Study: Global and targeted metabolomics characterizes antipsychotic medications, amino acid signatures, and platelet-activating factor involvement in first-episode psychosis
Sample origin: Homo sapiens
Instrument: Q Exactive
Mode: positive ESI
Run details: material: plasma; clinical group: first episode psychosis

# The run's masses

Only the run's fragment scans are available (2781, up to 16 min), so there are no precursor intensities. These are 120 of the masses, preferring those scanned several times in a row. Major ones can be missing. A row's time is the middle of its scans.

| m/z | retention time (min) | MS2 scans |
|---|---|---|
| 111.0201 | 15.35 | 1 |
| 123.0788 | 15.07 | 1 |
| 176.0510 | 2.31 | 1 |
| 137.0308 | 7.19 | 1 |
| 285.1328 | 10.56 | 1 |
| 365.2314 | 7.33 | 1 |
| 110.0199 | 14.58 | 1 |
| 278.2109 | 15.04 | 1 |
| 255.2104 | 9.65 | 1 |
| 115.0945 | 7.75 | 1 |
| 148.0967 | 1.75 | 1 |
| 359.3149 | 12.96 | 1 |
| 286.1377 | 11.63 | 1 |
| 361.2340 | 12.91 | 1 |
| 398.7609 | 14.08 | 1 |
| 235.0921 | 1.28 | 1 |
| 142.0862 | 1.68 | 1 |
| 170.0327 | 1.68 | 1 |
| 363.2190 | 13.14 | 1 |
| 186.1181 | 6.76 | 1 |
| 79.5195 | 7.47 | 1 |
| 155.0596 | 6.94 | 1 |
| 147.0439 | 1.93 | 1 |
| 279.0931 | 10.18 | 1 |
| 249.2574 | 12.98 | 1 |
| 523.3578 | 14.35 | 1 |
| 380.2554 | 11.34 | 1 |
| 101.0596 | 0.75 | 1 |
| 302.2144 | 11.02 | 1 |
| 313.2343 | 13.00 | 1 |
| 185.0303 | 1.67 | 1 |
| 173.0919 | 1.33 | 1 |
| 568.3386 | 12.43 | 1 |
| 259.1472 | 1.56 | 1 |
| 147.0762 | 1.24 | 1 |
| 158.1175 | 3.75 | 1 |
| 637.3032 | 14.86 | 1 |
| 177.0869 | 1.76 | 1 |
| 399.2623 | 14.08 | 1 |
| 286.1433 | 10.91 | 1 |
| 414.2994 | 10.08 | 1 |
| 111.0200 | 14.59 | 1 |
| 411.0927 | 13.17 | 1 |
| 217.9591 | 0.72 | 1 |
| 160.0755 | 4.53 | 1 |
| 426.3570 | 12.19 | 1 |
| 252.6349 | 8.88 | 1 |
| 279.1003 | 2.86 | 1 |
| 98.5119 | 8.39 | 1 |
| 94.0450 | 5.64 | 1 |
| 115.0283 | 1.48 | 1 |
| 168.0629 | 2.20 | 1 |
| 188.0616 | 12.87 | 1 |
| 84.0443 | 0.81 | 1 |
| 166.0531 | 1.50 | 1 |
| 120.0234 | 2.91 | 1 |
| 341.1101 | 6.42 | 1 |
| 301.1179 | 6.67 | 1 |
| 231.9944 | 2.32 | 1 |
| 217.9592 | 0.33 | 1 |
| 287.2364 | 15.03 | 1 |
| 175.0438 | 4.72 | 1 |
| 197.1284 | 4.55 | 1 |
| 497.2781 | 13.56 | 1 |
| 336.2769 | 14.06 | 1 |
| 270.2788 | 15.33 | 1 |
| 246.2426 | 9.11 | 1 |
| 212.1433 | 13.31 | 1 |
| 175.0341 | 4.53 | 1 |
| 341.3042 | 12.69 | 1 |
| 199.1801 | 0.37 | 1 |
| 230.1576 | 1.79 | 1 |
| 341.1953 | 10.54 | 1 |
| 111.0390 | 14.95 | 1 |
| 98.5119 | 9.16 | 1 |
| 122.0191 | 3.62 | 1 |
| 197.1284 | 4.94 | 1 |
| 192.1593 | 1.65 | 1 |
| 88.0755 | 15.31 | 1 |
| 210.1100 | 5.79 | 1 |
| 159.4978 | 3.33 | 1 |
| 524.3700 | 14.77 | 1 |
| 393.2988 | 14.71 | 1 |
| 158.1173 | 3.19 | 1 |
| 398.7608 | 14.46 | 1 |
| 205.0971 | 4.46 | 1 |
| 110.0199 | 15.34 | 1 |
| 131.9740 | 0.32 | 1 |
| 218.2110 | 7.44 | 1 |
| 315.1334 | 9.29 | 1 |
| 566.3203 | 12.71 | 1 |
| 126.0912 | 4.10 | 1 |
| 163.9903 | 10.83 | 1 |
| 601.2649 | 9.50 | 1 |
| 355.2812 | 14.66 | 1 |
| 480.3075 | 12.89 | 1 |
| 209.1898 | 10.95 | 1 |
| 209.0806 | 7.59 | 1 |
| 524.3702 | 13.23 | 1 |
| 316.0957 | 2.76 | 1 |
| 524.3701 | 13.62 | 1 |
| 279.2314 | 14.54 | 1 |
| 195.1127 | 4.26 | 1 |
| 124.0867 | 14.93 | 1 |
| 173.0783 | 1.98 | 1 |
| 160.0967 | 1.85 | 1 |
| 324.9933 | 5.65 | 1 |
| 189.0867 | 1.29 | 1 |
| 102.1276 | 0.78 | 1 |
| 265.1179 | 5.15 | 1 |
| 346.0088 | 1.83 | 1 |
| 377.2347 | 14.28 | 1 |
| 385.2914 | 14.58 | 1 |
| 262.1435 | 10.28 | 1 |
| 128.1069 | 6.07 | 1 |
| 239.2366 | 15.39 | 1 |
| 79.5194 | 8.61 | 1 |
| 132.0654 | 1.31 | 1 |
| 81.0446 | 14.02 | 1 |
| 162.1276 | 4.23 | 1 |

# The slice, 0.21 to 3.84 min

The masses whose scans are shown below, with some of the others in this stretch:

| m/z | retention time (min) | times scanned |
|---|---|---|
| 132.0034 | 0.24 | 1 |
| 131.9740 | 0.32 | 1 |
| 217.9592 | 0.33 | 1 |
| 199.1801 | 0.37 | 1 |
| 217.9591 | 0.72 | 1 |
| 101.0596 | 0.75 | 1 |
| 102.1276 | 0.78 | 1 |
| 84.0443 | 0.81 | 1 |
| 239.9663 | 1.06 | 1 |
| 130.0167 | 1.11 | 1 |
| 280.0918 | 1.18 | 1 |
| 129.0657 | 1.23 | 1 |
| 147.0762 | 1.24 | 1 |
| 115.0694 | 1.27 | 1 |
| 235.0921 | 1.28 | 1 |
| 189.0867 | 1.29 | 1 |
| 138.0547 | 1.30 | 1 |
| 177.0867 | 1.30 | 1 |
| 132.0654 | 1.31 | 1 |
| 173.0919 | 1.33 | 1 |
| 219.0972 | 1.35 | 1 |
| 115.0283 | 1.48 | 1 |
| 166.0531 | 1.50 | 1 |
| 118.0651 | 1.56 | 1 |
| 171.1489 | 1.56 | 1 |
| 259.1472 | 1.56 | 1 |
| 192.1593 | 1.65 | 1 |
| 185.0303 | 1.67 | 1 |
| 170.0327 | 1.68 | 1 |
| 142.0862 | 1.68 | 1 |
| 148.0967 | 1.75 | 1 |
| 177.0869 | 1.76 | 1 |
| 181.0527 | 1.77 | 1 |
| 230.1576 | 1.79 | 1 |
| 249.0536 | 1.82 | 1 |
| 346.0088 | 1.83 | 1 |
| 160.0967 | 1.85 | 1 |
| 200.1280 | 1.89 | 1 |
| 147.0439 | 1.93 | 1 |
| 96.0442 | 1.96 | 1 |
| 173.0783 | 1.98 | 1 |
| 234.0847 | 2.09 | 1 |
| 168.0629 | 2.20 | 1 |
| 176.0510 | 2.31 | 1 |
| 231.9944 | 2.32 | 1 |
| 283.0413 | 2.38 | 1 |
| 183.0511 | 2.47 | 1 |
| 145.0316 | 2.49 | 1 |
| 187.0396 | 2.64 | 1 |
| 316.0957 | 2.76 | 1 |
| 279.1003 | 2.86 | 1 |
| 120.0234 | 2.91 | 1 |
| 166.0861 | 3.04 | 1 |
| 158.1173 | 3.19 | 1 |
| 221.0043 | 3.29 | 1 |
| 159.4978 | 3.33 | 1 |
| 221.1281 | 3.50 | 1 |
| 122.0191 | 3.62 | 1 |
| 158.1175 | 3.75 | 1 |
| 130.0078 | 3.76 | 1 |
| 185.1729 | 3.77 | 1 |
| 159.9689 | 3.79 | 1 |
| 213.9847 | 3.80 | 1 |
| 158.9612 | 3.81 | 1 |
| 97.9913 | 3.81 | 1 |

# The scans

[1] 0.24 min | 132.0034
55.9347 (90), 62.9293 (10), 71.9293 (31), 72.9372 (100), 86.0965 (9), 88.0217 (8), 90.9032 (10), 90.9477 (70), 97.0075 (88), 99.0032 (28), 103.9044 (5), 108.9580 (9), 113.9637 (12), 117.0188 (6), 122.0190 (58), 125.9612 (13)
Unassigned.

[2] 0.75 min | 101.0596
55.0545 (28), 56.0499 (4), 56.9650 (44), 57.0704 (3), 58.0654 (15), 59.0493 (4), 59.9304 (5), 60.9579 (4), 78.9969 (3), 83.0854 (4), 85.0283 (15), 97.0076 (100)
Composition C5H9O2+; not identified further. Much of the strong signal is not assigned to this ion.

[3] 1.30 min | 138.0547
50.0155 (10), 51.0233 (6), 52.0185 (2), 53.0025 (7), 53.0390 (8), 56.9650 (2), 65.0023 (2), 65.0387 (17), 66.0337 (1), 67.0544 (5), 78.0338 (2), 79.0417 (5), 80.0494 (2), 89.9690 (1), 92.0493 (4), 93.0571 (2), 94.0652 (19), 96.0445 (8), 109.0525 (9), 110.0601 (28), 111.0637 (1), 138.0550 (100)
Composition C7H8NO2+; not identified further.
Peaks: 50.0155 C4H2+•; 51.0233 C4H3+ loss of C3H5NO2; 53.0025 C3HO+ loss of C4H7NO; 53.0390 C4H5+ loss of C3H3NO2; 65.0023 C4HO+ loss of C3H7NO; 65.0387 C5H5+ loss of C2H3NO2; 67.0544 C5H7+ loss of C2HNO2; 78.0338 C5H4N+ loss of C2H4O2; 79.0417 C5H5N+•; 80.0494 C5H6N+ loss of C2H2O2; 92.0493 C6H6N+ loss of CH2O2; 94.0652 C6H8N+ loss of CO2; 96.0445 C5H6NO+ loss of C2H2O; 109.0525 C6H7NO+•; 110.0601 C6H8NO+ loss of CO; 138.0550 C7H8NO2+ (precursor)

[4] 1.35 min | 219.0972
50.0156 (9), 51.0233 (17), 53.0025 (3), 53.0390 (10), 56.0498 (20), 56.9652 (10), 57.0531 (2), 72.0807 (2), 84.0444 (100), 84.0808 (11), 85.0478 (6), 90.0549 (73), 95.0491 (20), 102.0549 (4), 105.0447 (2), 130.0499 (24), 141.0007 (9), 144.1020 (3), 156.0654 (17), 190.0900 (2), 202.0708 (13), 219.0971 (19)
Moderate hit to Gamma-Glutamylalanine, O=C(O)C(C)NC(=O)CCC(N)C(=O)O; C8H14N2O5 as [M+H]+. The formula is firmer than the structure.
Peaks: 56.0498 C3H6N+; 84.0444 C4H6NO+; 84.0808 C5H10N+; 90.0549 C3H8NO2+; 102.0549 C4H8NO2+; 130.0499 C5H8NO3+ loss of C3H7NO2; 156.0654 C7H10NO3+ loss of CH5NO2; 202.0708 C8H12NO5+ loss of NH3; 219.0971 C8H15N2O5+ (precursor)

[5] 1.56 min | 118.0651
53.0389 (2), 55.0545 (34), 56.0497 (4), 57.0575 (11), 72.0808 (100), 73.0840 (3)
Composition C8H8N+; not identified further. This scan alone may not settle the call. Much of the strong signal is not assigned to this ion.

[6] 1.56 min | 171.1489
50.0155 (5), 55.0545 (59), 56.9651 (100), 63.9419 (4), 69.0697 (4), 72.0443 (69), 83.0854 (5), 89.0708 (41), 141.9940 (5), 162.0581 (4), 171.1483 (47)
C9H19N2O+; most likely C9H18N2O as [M+H]+. No structure assigned.
Peaks: 55.0545 C4H7+; 72.0443 C3H6NO+ loss of C6H13N; 83.0854 C6H11+ loss of C3H8N2O; 89.0708 C3H9N2O+ loss of C6H10; 171.1483 C9H19N2O+ (precursor)
Possible structures for C9H18N2O [M+H]+ (probability): 3-Cyclohexyl-1,1-dimethylurea, CN(C)C(=O)NC1CCCCC1 0.38; something else 0.62

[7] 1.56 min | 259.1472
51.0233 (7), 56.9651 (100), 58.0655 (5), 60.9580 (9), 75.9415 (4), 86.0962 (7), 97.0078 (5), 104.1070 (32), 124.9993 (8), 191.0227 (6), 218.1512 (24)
Small ions: 104.1070 C5H14NO+, 86.0962 C5H12N+, 58.0655 C3H8N+, 51.0233 C4H3+. Commonly read as 104.1070 (choline), though other structures fit.

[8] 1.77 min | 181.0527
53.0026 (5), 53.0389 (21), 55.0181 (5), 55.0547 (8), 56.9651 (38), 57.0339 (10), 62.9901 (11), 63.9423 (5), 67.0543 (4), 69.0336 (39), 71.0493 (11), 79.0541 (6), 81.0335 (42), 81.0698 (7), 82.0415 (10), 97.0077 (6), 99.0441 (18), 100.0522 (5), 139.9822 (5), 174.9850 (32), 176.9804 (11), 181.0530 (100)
Best ion formula, uncertain: C6H13O4S+. The call may need more than this one scan.
Peaks: 53.0026 C3HO+; 53.0389 C4H5+; 55.0181 C3H3O+; 55.0547 C4H7+; 57.0339 C3H5O+; 62.9901 CH3OS+; 67.0543 C5H7+; 69.0336 C4H5O+; 71.0493 C4H7O+; 79.0541 C6H7+; 81.0335 C5H5O+; 81.0698 C6H9+; 99.0441 C5H7O2+; 181.0530 C6H13O4S+ (precursor)
Possible structures for C6H14O5S [M+H-H2O]+ (probability): C[S+]([O-])CC(O)C(O)C(O)CO (in silico) 0.12; something else 0.88

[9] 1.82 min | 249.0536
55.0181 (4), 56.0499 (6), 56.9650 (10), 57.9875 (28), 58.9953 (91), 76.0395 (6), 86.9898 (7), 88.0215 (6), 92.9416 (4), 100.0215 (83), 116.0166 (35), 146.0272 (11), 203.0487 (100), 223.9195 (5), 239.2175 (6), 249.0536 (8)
C8H13N2O5S+; most likely C8H12N2O5S as [M+H]+. No structure assigned.
Peaks: 56.0499 C3H6N+; 58.9953 C2H3S+; 76.0395 C2H6NO2+; 86.9898 C3H3OS+; 88.0215 C3H6NS+; 100.0215 C4H6NS+; 116.0166 C4H6NOS+; 146.0272 C5H8NO2S+; 203.0487 C7H11N2O3S+ loss of CH2O2; 249.0536 C8H13N2O5S+ (precursor)
Possible structures for C8H12N2O5S [M+H]+ (probability): O=C(O)CNC(=O)C1CSCC(C(=O)O)N1 (in silico) 0.09; CC1(C(=O)O)NC(C(=O)NCC(=O)O)CS1 (in silico) 0.08; something else 0.83

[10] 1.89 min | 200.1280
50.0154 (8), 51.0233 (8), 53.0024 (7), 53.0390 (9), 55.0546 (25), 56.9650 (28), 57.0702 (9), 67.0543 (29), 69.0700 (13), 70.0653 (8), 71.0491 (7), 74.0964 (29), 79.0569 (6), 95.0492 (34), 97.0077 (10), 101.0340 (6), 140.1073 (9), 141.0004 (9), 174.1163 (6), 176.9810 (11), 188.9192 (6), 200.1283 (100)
Composition C10H18NO3+; not identified further.
Peaks: 50.0154 C4H2+•; 51.0233 C4H3+; 53.0024 C3HO+; 53.0390 C4H5+; 55.0546 C4H7+; 57.0702 C4H9+; 67.0543 C5H7+; 69.0700 C5H9+; 70.0653 C4H8N+; 71.0491 C4H7O+; 74.0964 C4H12N+; 95.0492 C6H7O+; 140.1073 C8H14NO+ loss of C2H4O2; 200.1283 C10H18NO3+ (precursor)

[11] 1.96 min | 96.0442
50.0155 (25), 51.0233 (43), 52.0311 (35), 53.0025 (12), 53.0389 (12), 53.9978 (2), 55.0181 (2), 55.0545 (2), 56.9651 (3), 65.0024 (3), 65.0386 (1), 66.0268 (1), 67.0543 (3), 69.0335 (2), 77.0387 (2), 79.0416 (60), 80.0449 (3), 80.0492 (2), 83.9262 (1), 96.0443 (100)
Composition C5H6NO+; not identified further.
Peaks: 50.0155 C4H2+•; 51.0233 C4H3+ loss of CH3NO; 53.0025 C3HO+ loss of C2H5N; 53.0389 C4H5+ loss of HNCO; 65.0024 C4HO+ loss of CH5N; 79.0416 C5H5N+•; 96.0443 C5H6NO+ (precursor)

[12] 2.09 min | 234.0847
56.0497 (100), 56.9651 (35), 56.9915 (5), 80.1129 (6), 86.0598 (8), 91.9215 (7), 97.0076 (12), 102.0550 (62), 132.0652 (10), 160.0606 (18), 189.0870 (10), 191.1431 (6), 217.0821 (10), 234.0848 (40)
Small ions: 160.0606 C6H10NO4+, 132.0652 C5H10NO3+, 102.0550 C4H8NO2+, 86.0598 C4H8NO+, 56.0497 C3H6N+.

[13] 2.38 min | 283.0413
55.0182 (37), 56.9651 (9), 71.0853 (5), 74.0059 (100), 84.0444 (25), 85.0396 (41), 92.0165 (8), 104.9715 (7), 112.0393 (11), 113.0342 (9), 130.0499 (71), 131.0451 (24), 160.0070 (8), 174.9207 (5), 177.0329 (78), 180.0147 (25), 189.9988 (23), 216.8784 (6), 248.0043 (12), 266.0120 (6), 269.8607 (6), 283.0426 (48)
C8H15N2O5S2+; most likely C8H14N2O5S2 as [M+H]+. No structure assigned.
Peaks: 55.0182 C3H3O+; 71.0853 C5H11+; 74.0059 C2H4NS+; 84.0444 C4H6NO+; 85.0396 C3H5N2O+; 92.0165 C2H6NOS+; 112.0393 C5H6NO2+; 113.0342 C4H5N2O2+; 130.0499 C5H8NO3+; 131.0451 C4H7N2O3+; 160.0070 C5H6NO3S+; 177.0329 C5H9N2O3S+; 180.0147 C5H10NO2S2+; 189.9988 C6H8NO2S2+ loss of C2H7NO3; 248.0043 C8H10NO4S2+ loss of H2O + NH3; 283.0426 C8H15N2O5S2+ (precursor)
Possible structures for C8H14N2O5S2 [M+H]+ (probability): NC(CSSCCC(=O)O)C(=O)NCC(=O)O (in silico) 0.22; something else 0.78

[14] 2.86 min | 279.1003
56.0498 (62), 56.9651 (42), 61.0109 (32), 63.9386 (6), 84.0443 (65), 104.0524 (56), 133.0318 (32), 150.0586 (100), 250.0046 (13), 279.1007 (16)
Level 3: C10H18N2O5S | [M+H]+ | gamma-Glutamylmethionine or isomer | CSCCC(N=C(O)CCC(N)C(=O)O)C(=O)O.
Peaks: 56.0498 C3H6N+; 61.0109 C2H5S+; 84.0443 C4H6NO+; 104.0524 C4H10NS+; 133.0318 C5H9O2S+; 150.0586 C5H12NO2S+; 279.1007 C10H19N2O5S+ (precursor)

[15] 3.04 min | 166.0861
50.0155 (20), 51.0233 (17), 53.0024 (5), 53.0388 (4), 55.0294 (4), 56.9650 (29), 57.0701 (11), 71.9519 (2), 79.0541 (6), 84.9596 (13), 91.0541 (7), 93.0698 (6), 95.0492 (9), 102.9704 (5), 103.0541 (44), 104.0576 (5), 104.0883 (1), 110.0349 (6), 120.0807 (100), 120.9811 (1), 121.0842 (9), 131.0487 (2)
C9H12NO2+; most likely C9H11NO2 as [M+H]+. No structure assigned.
Peaks: 50.0155 C4H2+•; 51.0233 C4H3+; 53.0024 C3HO+; 53.0388 C4H5+; 57.0701 C4H9+; 79.0541 C6H7+ loss of C3H5NO2; 91.0541 C7H7+ loss of C2H5NO2; 93.0698 C7H9+ loss of C2H3NO2; 95.0492 C6H7O+ loss of C3H5NO; 103.0541 C8H7+ loss of CH5NO2; 120.0807 C8H10N+ loss of CH2O2
Possible structures for C9H11NO2 [M+H]+ (probability): Phenylalanine, NC(Cc1ccccc1)C(=O)O 0.23; something else 0.77

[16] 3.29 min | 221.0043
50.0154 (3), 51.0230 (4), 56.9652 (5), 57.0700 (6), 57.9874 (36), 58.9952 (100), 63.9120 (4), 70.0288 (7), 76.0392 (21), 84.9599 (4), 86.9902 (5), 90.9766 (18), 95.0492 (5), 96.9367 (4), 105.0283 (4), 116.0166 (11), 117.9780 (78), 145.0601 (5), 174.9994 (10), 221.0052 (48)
C6H9N2O3S2+; most likely C6H8N2O3S2 as [M+H]+. No structure assigned.
Peaks: 51.0230 C4H3+; 57.0700 C4H9+; 58.9952 C2H3S+; 70.0288 C3H4NO+; 76.0392 C2H6NO2+; 86.9902 C3H3OS+; 95.0492 C6H7O+; 116.0166 C4H6NOS+; 117.9780 C3H4NS2+; 145.0601 C5H9N2O3+ loss of CS2; 174.9994 C5H7N2OS2+ loss of CH2O2; 221.0052 C6H9N2O3S2+ (precursor)
Possible structures for C6H8N2O3S2 [M+H]+ (probability): O=C(O)CNC(=O)C1CSC(=S)N1 0.33; something else 0.67

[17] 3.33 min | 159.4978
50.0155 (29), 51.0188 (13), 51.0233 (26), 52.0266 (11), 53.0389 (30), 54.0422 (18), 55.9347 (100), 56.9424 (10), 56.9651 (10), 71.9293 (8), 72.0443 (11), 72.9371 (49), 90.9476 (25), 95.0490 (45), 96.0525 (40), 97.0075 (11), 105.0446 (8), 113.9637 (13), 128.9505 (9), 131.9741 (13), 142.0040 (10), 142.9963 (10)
Unknown.

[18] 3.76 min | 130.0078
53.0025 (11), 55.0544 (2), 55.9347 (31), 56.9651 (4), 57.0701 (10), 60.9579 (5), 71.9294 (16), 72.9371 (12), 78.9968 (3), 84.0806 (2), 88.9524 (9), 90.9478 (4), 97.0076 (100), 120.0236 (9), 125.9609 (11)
Reads as inorganic or metal-containing ion.

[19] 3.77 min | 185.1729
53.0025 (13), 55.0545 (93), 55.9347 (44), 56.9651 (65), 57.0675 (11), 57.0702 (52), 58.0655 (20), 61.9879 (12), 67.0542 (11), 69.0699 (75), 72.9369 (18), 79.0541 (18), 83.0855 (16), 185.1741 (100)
Best ion formula, uncertain: C11H22NO+. What was isolated is the M+1 isotope of that ion.

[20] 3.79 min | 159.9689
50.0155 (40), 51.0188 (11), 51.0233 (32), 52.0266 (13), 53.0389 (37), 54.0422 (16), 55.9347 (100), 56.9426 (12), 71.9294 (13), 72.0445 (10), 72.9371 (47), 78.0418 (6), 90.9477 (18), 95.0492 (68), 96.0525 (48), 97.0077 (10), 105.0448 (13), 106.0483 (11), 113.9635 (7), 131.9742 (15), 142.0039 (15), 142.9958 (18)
Reads as iron adduct ion (FeC3H6NO3+).

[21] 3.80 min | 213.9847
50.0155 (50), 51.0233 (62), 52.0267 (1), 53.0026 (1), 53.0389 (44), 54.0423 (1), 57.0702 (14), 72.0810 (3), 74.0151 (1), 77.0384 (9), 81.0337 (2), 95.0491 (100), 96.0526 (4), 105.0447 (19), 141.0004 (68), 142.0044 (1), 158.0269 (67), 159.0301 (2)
Not annotated.

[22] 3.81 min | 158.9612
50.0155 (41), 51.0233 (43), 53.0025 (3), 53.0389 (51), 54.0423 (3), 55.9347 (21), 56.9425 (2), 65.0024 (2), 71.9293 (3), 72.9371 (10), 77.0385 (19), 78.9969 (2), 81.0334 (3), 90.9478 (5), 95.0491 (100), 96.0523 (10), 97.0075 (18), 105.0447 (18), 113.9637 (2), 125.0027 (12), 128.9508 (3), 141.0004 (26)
Reads as iron adduct ion (FeC3H5NO3+). This scan alone may not settle the call.

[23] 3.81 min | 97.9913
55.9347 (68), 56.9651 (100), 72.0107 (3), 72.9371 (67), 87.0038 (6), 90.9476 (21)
Reads as inorganic or metal-containing ion.

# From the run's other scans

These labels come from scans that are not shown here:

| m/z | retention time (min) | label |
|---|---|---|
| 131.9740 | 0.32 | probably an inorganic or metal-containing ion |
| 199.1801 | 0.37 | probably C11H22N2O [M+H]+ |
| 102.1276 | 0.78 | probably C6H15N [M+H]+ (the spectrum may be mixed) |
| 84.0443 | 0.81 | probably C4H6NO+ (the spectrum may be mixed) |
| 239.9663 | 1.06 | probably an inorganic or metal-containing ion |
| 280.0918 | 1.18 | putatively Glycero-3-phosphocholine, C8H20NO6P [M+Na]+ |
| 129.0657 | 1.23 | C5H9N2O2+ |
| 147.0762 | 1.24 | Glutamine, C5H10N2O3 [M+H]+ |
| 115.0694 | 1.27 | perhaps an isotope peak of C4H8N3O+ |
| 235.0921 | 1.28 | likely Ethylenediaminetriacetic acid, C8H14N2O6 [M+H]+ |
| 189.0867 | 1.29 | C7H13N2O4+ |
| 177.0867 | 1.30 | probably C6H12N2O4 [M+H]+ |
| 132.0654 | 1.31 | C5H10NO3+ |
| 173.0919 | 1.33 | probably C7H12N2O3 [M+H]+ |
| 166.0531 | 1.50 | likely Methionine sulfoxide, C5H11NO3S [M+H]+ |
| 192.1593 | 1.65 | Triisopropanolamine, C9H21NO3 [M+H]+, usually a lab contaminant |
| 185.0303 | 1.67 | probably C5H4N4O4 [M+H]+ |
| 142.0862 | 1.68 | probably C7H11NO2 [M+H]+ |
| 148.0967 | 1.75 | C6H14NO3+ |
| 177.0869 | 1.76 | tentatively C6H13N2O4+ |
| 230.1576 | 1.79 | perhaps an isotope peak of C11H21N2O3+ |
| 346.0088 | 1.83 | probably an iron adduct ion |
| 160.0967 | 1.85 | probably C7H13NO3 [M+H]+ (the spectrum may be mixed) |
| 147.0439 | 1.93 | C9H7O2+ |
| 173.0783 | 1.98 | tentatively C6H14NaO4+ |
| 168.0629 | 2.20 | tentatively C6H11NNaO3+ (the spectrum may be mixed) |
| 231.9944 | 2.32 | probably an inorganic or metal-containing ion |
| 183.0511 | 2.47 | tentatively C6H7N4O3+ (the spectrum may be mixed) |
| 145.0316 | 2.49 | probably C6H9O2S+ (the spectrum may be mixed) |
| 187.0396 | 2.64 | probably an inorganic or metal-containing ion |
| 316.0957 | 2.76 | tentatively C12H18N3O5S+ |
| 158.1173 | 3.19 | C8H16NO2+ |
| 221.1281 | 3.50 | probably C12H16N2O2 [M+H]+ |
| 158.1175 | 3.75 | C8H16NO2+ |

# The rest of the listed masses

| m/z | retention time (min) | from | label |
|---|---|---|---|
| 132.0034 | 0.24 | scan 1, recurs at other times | unknown (perhaps background, or a peak's tail) |
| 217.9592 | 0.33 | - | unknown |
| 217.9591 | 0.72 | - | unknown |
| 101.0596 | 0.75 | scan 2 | probably C5H9O2+ (the spectrum may be mixed) |
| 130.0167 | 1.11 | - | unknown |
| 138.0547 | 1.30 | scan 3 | C7H8NO2+ |
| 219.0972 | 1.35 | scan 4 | tentatively Gamma-Glutamylalanine or an isomer, C8H14N2O5 [M+H]+ |
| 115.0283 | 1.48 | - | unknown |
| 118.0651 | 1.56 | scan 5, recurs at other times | probably C8H8N+ (the spectrum may be mixed) (perhaps background, or a peak's tail) |
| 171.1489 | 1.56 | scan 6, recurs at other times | probably C9H18N2O [M+H]+ (perhaps background, or a peak's tail) |
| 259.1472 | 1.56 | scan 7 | unknown |
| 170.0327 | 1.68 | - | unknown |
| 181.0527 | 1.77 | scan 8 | tentatively C6H13O4S+ |
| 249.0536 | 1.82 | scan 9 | probably C8H12N2O5S [M+H]+ |
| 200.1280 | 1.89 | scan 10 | C10H18NO3+ |
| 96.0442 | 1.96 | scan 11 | C5H6NO+ |
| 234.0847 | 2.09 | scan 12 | unknown |
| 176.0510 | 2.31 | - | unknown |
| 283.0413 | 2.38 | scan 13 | probably C8H14N2O5S2 [M+H]+ |
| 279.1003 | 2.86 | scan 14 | tentatively gamma-Glutamylmethionine or an isomer, C10H18N2O5S [M+H]+ |
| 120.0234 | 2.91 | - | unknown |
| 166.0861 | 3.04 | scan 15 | probably C9H11NO2 [M+H]+ |
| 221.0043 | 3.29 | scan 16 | probably C6H8N2O3S2 [M+H]+ |
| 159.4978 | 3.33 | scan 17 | unknown |
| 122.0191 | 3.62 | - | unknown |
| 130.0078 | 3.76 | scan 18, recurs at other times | probably an inorganic or metal-containing ion (perhaps background, or a peak's tail) |
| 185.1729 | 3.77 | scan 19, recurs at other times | perhaps an isotope peak of C11H22NO+ (perhaps background, or a peak's tail) |
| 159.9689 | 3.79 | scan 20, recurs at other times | probably an iron adduct ion (perhaps background, or a peak's tail) |
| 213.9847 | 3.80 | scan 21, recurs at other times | unknown (perhaps background, or a peak's tail) |
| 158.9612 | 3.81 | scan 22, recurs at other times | probably an iron adduct ion (perhaps background, or a peak's tail) |
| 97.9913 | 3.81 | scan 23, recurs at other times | probably an inorganic or metal-containing ion (perhaps background, or a peak's tail) |